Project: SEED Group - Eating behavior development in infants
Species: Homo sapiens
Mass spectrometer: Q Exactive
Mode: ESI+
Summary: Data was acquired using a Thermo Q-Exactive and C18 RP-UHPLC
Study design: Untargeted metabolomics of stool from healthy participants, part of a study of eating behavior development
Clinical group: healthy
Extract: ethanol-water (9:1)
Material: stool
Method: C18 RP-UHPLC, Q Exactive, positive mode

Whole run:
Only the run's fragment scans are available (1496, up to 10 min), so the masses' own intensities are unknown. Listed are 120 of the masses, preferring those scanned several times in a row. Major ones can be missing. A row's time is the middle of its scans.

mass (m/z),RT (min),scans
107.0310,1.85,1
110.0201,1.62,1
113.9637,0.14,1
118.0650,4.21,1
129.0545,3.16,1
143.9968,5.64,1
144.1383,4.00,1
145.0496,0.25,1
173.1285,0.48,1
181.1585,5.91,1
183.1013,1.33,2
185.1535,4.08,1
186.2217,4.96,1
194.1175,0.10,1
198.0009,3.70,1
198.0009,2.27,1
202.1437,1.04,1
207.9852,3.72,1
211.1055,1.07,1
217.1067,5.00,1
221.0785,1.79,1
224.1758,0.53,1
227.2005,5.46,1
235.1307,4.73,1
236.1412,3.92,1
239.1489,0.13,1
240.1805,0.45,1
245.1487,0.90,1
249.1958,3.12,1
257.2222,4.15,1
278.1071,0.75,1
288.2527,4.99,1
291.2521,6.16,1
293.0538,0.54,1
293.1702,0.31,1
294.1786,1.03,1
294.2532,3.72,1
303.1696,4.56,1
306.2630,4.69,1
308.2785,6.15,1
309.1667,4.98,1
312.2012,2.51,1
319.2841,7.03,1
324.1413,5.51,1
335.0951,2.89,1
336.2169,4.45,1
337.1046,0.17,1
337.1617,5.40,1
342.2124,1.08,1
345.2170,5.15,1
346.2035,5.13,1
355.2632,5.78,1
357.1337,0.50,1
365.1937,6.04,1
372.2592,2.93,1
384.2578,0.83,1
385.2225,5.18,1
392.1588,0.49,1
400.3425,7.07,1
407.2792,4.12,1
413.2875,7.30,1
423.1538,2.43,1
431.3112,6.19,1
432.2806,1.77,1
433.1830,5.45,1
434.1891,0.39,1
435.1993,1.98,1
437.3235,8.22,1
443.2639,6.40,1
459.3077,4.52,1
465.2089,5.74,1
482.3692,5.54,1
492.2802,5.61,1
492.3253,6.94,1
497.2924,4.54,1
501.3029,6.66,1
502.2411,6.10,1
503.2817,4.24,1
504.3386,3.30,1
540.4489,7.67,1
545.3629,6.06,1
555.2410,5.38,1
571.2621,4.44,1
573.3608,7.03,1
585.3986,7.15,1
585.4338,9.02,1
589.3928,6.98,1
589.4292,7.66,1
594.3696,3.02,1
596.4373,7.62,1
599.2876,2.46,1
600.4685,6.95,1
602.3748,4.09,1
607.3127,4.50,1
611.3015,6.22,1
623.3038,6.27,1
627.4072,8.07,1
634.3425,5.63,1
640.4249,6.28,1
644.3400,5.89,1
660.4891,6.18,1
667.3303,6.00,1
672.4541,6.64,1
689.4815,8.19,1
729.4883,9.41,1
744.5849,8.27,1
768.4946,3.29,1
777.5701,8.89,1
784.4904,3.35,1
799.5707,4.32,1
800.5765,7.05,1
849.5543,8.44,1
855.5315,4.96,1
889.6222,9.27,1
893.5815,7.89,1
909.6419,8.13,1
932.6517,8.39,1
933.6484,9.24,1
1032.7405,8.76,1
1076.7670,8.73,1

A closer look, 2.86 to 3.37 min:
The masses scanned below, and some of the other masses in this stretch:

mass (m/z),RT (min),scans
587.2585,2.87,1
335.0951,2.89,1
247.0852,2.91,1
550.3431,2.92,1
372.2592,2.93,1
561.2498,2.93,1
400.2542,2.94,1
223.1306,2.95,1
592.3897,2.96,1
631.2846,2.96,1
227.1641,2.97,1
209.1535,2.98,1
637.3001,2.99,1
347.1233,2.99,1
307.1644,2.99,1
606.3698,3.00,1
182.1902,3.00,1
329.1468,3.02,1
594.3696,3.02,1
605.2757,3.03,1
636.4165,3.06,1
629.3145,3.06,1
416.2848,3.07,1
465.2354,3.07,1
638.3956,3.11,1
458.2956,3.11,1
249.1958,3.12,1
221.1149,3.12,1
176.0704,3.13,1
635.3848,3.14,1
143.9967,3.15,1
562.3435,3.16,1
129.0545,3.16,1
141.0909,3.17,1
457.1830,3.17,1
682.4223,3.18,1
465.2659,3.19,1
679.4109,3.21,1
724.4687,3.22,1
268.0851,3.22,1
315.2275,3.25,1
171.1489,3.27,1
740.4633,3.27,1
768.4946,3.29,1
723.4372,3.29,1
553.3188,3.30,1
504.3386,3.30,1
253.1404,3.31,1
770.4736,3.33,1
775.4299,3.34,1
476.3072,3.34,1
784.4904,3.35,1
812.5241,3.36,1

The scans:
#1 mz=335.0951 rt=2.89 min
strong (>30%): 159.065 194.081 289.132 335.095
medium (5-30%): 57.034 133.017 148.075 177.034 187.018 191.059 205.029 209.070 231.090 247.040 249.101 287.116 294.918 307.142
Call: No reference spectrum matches. No formula scored well. Fragments with one fitting formula: 159.065 C7H11O4+, 57.034 C3H5O+.

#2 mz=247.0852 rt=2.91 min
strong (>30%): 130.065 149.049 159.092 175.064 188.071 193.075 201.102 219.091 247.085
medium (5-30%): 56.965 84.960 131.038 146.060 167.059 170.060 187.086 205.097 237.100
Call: Reads as calcium adduct ion (CaC10H18NO2Na+). Estimated probability 0.62.

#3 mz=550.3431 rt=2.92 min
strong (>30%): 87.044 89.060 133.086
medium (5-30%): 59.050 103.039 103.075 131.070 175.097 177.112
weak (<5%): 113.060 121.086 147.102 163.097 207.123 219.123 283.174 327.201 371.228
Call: Likely formula C23H48O13 ([M+NH4]+, ion C23H52NO13+). Estimated probability 0.88.
Peaks: 59.050 C3H7O+ | 87.044 C4H7O2+ | 89.060 C4H9O2+ | 103.039 C4H7O3+ | 103.075 C5H11O2+ | 131.070 C6H11O3+ | 163.097 C7H15O4+ | 175.097 C8H15O4+ | 177.112 C8H17O4+

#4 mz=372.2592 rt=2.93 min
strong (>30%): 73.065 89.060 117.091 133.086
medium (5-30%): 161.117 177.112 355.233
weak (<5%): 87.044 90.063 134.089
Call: Likely CCOCCOCCOCCOCCOCCOCCOCCO (C16H34O8, [M+NH4]+). Estimated probability 0.73. Likely class: Organooxygen compounds.
Possible structures for C16H34O8 [M+NH4]+ (probability): 0.73 CCOCCOCCOCCOCCOCCOCCOCCO | 0.27 other
Peaks: 73.065 C4H9O+ (*CCOCC) | 89.060 C4H9O2+ | 117.091 C6H13O2+ (*CCOCCOCC) | 161.117 C8H17O3+ (*CCOCCOCCOCC) | 177.112 C8H17O4+ | 355.233 C16H35O8+ loss of NH3

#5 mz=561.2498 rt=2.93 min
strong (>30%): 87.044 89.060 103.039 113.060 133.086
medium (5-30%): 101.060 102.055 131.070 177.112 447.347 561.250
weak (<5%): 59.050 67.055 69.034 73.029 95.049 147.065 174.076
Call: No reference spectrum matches. Candidate ion formulas, none certain: C21H41N2O15+, score 0.75. Assuming C21H41N2O15+: fragments: 177.112 C8H17O4+, 131.070 C6H11O3+, 113.060 C6H9O2+, 103.039 C4H7O3+, 102.055 C4H8NO2+, 101.060 C5H9O2+, 89.060 C4H9O2+, 87.044 C4H7O2+.

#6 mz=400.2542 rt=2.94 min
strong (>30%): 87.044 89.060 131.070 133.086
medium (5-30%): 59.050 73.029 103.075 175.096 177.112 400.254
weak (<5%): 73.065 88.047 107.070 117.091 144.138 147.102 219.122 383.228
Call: Likely formula C17H34O9 ([M+NH4]+, ion C17H38NO9+). Estimated probability 0.99.
Peaks: 59.050 C3H7O+ | 73.029 C3H5O2+ | 87.044 C4H7O2+ | 89.060 C4H9O2+ | 103.075 C5H11O2+ | 131.070 C6H11O3+ | 175.096 C8H15O4+ | 177.112 C8H17O4+ | 219.122 C10H19O5+ | 383.228 C17H35O9+ loss of NH3 | 400.254 precursor

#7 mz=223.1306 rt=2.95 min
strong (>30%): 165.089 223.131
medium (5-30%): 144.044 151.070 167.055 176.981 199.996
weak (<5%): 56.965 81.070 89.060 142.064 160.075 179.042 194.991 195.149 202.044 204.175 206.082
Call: Best ion formula, uncertain: C11H20NaO3+.

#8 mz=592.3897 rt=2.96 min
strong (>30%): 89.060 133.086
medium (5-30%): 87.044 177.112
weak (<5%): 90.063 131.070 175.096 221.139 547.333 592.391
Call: Likely formula C26H54O13 ([M+NH4]+, ion C26H58NO13+). Estimated probability 0.77. Likely class: Organooxygen compounds.
Possible structures for C26H54O13 [M+NH4]+ (probability): 0.43 CCOCCOCCOCCOCCOCCOCCOCCOCCOCCOCCOCCOCCO | 0.05 OCCOCCOCCOCCOCCOCCCCOCCOCCOCCOCCOCCOCCO | 0.52 other
Peaks: 87.044 C4H7O2+ | 89.060 C4H9O2+ | 131.070 C6H11O3+ | 177.112 C8H17O4+ | 592.391 precursor

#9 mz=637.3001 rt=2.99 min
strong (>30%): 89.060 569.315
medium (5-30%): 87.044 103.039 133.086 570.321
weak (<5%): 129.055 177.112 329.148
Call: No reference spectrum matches. No formula scored well. Fragments with one fitting formula: 103.039 C4H7O3+, 89.060 C4H9O2+, 87.044 C4H7O2+.

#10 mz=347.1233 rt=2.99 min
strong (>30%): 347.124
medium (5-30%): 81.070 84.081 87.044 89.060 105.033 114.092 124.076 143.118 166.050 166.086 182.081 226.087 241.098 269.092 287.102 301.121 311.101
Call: Best ion formula, uncertain: C17H19N2O6+. Estimated probability 0.85.
Peaks: 81.070 C6H9+ | 84.081 C5H10N+ | 87.044 C4H7O2+ | 89.060 C4H9O2+ | 105.033 C7H5O+ | 114.092 C6H12NO+ | 124.076 C7H10NO+ | 166.050 C8H8NO3+ | 166.086 C9H12NO2+ | 182.081 C9H12NO3+ | 226.087 C14H12NO2+ | 241.098 C14H13N2O2+ | 269.092 C15H13N2O3+ loss of C2H6O3 | 287.102 C15H15N2O4+ loss of C2H4O2 | 347.124 precursor

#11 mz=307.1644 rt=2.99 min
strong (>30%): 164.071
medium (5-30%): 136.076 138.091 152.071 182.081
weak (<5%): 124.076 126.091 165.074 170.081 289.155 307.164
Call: The ion is C16H23N2O4+. Estimated probability 0.99.
Peaks: 136.076 C8H10NO+ | 138.091 C8H12NO+ | 152.071 C8H10NO2+ | 164.071 C9H10NO2+ | 170.081 C8H12NO3+ | 182.081 C9H12NO3+ | 307.164 precursor

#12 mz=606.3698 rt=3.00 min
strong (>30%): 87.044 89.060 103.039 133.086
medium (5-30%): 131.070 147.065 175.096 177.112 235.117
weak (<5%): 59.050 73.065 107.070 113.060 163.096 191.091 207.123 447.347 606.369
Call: Likely formula C26H52O14 ([M+NH4]+, ion C26H56NO14+). Estimated probability 0.99.
Possible structures for C26H52O14 [M+NH4]+ (probability): 0.11 CCOC(=O)COCCOCCOCCOCCOCCOCCOCCOCCOCCOCCOCCO (in silico) | 0.06 COC(=O)CCOCCOCCOCCOCCOCCOCCOCCOCCOCCOCCOCCO | 0.83 other
Peaks: 87.044 C4H7O2+ | 89.060 C4H9O2+ | 103.039 C4H7O3+ | 113.060 C6H9O2+ | 131.070 C6H11O3+ | 147.065 C6H11O4+ | 175.096 C8H15O4+ | 177.112 C8H17O4+ | 191.091 C8H15O5+ | 207.123 C9H19O5+ | 235.117 C10H19O6+ | 606.369 precursor

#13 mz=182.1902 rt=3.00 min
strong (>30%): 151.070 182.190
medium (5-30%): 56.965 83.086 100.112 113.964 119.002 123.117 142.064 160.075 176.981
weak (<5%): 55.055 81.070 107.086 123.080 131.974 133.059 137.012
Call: The ion is C12H24N+.

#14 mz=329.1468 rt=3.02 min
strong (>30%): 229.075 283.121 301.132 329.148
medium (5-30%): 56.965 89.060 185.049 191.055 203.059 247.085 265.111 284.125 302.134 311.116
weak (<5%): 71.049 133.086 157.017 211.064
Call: Best ion formula, uncertain: C16H22N2NaO4+. A better scan would help confirm this. Much of the strong signal is not assigned to this ion.

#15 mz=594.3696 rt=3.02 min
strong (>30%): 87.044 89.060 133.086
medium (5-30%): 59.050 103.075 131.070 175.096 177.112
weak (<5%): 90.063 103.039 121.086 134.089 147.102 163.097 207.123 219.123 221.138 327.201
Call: Likely formula C25H52O14 ([M+NH4]+, ion C25H56NO14+). Estimated probability 0.81.
Peaks: 59.050 C3H7O+ | 87.044 C4H7O2+ | 89.060 C4H9O2+ | 103.039 C4H7O3+ | 103.075 C5H11O2+ | 121.086 C5H13O3+ | 131.070 C6H11O3+ | 163.097 C7H15O4+ | 175.096 C8H15O4+ | 177.112 C8H17O4+

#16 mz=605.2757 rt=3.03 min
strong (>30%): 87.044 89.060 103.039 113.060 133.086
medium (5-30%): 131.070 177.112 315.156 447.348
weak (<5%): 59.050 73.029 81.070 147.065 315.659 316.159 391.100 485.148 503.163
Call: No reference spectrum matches. Candidate ion formulas, none certain: C23H45N2O16+, score 0.83; C30H46NaO9S+, score 0.12. Assuming C23H45N2O16+: peaks explained: 315.156 C14H23N2O6+, 177.112 C8H17O4+, 131.070 C6H11O3+, 113.060 C6H9O2+, 103.039 C4H7O3+, 89.060 C4H9O2+, 87.044 C4H7O2+.

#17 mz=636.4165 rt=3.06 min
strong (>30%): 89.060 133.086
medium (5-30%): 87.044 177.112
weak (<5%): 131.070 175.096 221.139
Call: Likely formula C28H58O14 ([M+NH4]+, ion C28H62NO14+). Estimated probability 0.94.
Possible structures for C28H58O14 [M+NH4]+ (probability): 0.19 CCOCCOCCOCCOCCOCCOCCOCCOCCOCCOCCOCCOCCOCCO | 0.13 OCCOCCOCCOCCOCCOCCOCCCCOCCOCCOCCOCCOCCOCCO (in silico) | 0.68 other
Peaks: 87.044 C4H7O2+ | 89.060 C4H9O2+ | 131.070 C6H11O3+ | 177.112 C8H17O4+

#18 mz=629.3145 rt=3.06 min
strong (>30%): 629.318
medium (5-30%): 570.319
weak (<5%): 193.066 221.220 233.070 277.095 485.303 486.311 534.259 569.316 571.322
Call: Best ion formula, uncertain: C26H52NaO15+. The selected precursor is its M+2 isotope peak.

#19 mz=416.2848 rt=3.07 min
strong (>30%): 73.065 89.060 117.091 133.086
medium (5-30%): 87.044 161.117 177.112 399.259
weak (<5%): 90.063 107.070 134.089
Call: Likely 3,6,9,12,15,18,21,24-octaoxahexacosan-1-ol, CCOCCOCCOCCOCCOCCOCCOCCOCCO (C18H38O9, [M+NH4]+). Estimated probability 0.74. Likely class: Organooxygen compounds.
Possible structures for C18H38O9 [M+NH4]+ (probability): 0.74 3,6,9,12,15,18,21,24-octaoxahexacosan-1-ol, CCOCCOCCOCCOCCOCCOCCOCCOCCO | 0.26 other
Peaks: 73.065 C4H9O+ (*CCOCC) | 87.044 C4H7O2+ | 89.060 C4H9O2+ | 117.091 C6H13O2+ (*CCOCCOCC) | 161.117 C8H17O3+ (*CCOCCOCCOCC) | 177.112 C8H17O4+ | 399.259 C18H39O9+ loss of NH3

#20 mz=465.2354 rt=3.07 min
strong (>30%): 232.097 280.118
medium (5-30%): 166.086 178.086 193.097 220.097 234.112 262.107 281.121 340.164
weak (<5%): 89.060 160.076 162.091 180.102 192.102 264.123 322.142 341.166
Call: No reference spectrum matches. Candidate ion formulas, none certain: C25H34N2NaO5+, score 0.09.

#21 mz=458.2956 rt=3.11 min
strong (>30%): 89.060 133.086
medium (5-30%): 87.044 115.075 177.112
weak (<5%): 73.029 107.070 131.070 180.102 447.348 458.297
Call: Likely formula C20H40O10 ([M+NH4]+, ion C20H44NO10+). Estimated probability 0.92. Likely class: Organooxygen compounds.
Possible structures (probability): 0.15 1,4,7,10,13,16,19,22,25,28-decaoxacyclotriacontane, C1COCCOCCOCCOCCOCCOCCOCCOCCOCCO1 as [M+NH4]+ | 0.11 NCCOCCOCCOCCOCCOCCOCCOCCOCCOCCO as [M+H]+ | 0.08 C=COCCOCCOCCOCCOCCOCCOCCOCCOCCO as [M+NH4]+ (in silico) | 0.66 other
Peaks: 87.044 C4H7O2+ | 89.060 C4H9O2+ | 115.075 C6H11O2+ | 177.112 C8H17O4+ | 458.297 precursor

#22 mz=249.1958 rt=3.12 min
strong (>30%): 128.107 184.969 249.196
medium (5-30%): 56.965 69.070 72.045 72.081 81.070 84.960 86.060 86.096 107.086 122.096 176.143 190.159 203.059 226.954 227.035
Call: Likely formula C15H24N2O ([M+H]+, ion C15H25N2O+). Estimated probability 0.87.
Peaks: 69.070 C5H9+ | 72.045 C3H6NO+ | 72.081 C4H10N+ | 81.070 C6H9+ | 86.060 C4H8NO+ | 86.096 C5H12N+ | 107.086 C8H11+ | 122.096 C8H12N+ | 128.107 C7H14NO+ | 176.143 C12H18N+ loss of C3H7NO | 190.159 C13H20N+ loss of C2H5NO | 249.196 precursor

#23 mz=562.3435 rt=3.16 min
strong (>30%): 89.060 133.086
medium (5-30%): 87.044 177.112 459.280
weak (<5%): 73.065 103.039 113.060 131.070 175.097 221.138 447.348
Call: Likely formula C24H48O13 ([M+NH4]+, ion C24H52NO13+). Estimated probability 0.94.
Possible structures for C24H48O13 [M+NH4]+ (probability): 0.40 COC(=O)CCOCCOCCOCCOCCOCCOCCOCCOCCOCCOCCO | 0.04 O=C(O)CCCOCCOCCOCCOCCOCCOCCOCCOCCOCCOCCO (in silico) | 0.56 other
Peaks: 87.044 C4H7O2+ | 89.060 C4H9O2+ | 113.060 C6H9O2+ | 131.070 C6H11O3+ | 177.112 C8H17O4+ | 459.280 C20H43O11+

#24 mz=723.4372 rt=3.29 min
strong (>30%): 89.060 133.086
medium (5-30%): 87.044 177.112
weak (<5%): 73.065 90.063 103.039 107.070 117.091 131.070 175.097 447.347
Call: [M+H]+ of C32H66O17: HO-PEG16-OH, OCCOCCOCCOCCOCCOCCOCCOCCOCCOCCOCCOCCOCCOCCOCCOCCO. Estimated probability 0.95. Likely class: Organooxygen compounds.
Possible structures for C32H66O17 [M+H]+ (probability): 0.95 HO-PEG16-OH, OCCOCCOCCOCCOCCOCCOCCOCCOCCOCCOCCOCCOCCOCCOCCOCCO | 0.05 other
Peaks: 87.044 C4H7O2+ | 89.060 C4H9O2+ (*CCOCCO) | 131.070 C6H11O3+ | 177.112 C8H17O4+ (*CCOCCOCCOCCO)

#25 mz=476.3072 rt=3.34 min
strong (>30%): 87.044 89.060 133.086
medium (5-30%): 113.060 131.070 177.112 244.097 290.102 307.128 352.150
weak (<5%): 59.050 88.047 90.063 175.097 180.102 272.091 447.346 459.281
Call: Tentatively decaethylene glycol, OCCOCCOCCOCCOCCOCCOCCOCCOCCOCCO or a related isomer (C20H42O11, [M+NH4]+). Estimated probability 0.56. Likely class: Organooxygen compounds.
Possible structures for C20H42O11 [M+NH4]+ (probability): 0.46 decaethylene glycol, OCCOCCOCCOCCOCCOCCOCCOCCOCCOCCO | 0.54 other
Peaks: 87.044 C4H7O2+ | 89.060 C4H9O2+ | 113.060 C6H9O2+ | 131.070 C6H11O3+ | 175.097 C8H15O4+ | 177.112 C8H17O4+ | 180.102 C10H14NO2+ | 459.281 C20H43O11+ loss of NH3

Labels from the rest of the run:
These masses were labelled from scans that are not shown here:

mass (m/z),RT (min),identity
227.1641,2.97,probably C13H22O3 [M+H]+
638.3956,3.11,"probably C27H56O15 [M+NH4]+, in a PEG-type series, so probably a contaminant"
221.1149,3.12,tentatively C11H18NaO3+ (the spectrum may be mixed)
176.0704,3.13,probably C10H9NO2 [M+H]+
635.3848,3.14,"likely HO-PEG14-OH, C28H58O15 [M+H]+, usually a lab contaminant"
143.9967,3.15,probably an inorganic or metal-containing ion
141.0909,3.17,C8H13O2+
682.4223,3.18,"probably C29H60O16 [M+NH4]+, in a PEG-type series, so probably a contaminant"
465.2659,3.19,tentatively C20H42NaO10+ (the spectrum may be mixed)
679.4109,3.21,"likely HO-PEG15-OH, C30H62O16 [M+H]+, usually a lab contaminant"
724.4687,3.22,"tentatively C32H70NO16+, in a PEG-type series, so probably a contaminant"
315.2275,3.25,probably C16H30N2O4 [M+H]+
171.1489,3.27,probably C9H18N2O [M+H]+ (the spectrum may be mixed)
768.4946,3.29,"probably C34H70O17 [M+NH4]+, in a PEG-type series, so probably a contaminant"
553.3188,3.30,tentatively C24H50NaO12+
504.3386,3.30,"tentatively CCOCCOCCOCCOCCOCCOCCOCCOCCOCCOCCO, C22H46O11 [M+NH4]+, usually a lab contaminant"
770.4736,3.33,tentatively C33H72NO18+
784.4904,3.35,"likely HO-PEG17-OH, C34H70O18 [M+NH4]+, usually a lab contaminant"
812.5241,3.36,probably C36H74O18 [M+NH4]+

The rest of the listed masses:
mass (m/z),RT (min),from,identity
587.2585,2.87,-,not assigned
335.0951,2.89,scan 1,not assigned
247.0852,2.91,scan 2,probably a calcium adduct ion
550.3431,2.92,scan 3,"probably C23H48O13 [M+NH4]+, in a PEG-type series, so probably a contaminant"
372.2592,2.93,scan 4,"likely CCOCCOCCOCCOCCOCCOCCOCCO, C16H34O8 [M+NH4]+, usually a lab contaminant"
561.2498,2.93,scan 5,not assigned
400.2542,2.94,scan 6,probably C17H34O9 [M+NH4]+
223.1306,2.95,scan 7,tentatively C11H20NaO3+
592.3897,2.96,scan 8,"probably C26H54O13 [M+NH4]+, in a PEG-type series, so probably a contaminant"
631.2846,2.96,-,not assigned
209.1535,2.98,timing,probably [M+H-H2O]+ of the molecule that gives 227.1641 (C13H22O3)
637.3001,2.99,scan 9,not assigned
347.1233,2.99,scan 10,tentatively C17H19N2O6+
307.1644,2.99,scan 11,C16H23N2O4+
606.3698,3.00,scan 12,probably C26H52O14 [M+NH4]+
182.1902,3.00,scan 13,probably C12H24N+
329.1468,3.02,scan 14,tentatively C16H22N2NaO4+ (the spectrum may be mixed)
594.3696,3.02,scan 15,"probably C25H52O14 [M+NH4]+, in a PEG-type series, so probably a contaminant"
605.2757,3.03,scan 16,not assigned
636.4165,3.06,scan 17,"probably C28H58O14 [M+NH4]+, in a PEG-type series, so probably a contaminant"
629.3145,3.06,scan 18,perhaps an isotope peak of C26H52NaO15+
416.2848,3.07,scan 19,"likely 3,6,9,12,15,18,21,24-octaoxahexacosan-1-ol, C18H38O9 [M+NH4]+, usually a lab contaminant"
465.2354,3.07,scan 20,not assigned
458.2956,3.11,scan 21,probably C20H40O10 [M+NH4]+
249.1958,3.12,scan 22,probably C15H24N2O [M+H]+
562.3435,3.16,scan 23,probably C24H48O13 [M+NH4]+
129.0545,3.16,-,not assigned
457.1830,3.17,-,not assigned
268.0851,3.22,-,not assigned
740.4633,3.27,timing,"probably [M+NH4]+ of the molecule that gives 723.4372 (HO-PEG16-OH), usually a lab contaminant"
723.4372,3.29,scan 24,"HO-PEG16-OH, C32H66O17 [M+H]+, usually a lab contaminant"
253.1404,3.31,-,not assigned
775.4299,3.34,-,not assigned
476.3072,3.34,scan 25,"tentatively decaethylene glycol or an isomer, C20H42O11 [M+NH4]+, usually a lab contaminant"

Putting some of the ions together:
- At 2.97 min, 2 masses probably come from one molecule, C13H22O3: 227.1641 [M+H]+ and 209.1535 [M+H-H2O]+.
- At 3.29 min, 2 masses probably come from one molecule, HO-PEG16-OH (C32H66O17), usually a lab contaminant: 723.4372 [M+H]+ and 740.4633 [M+NH4]+.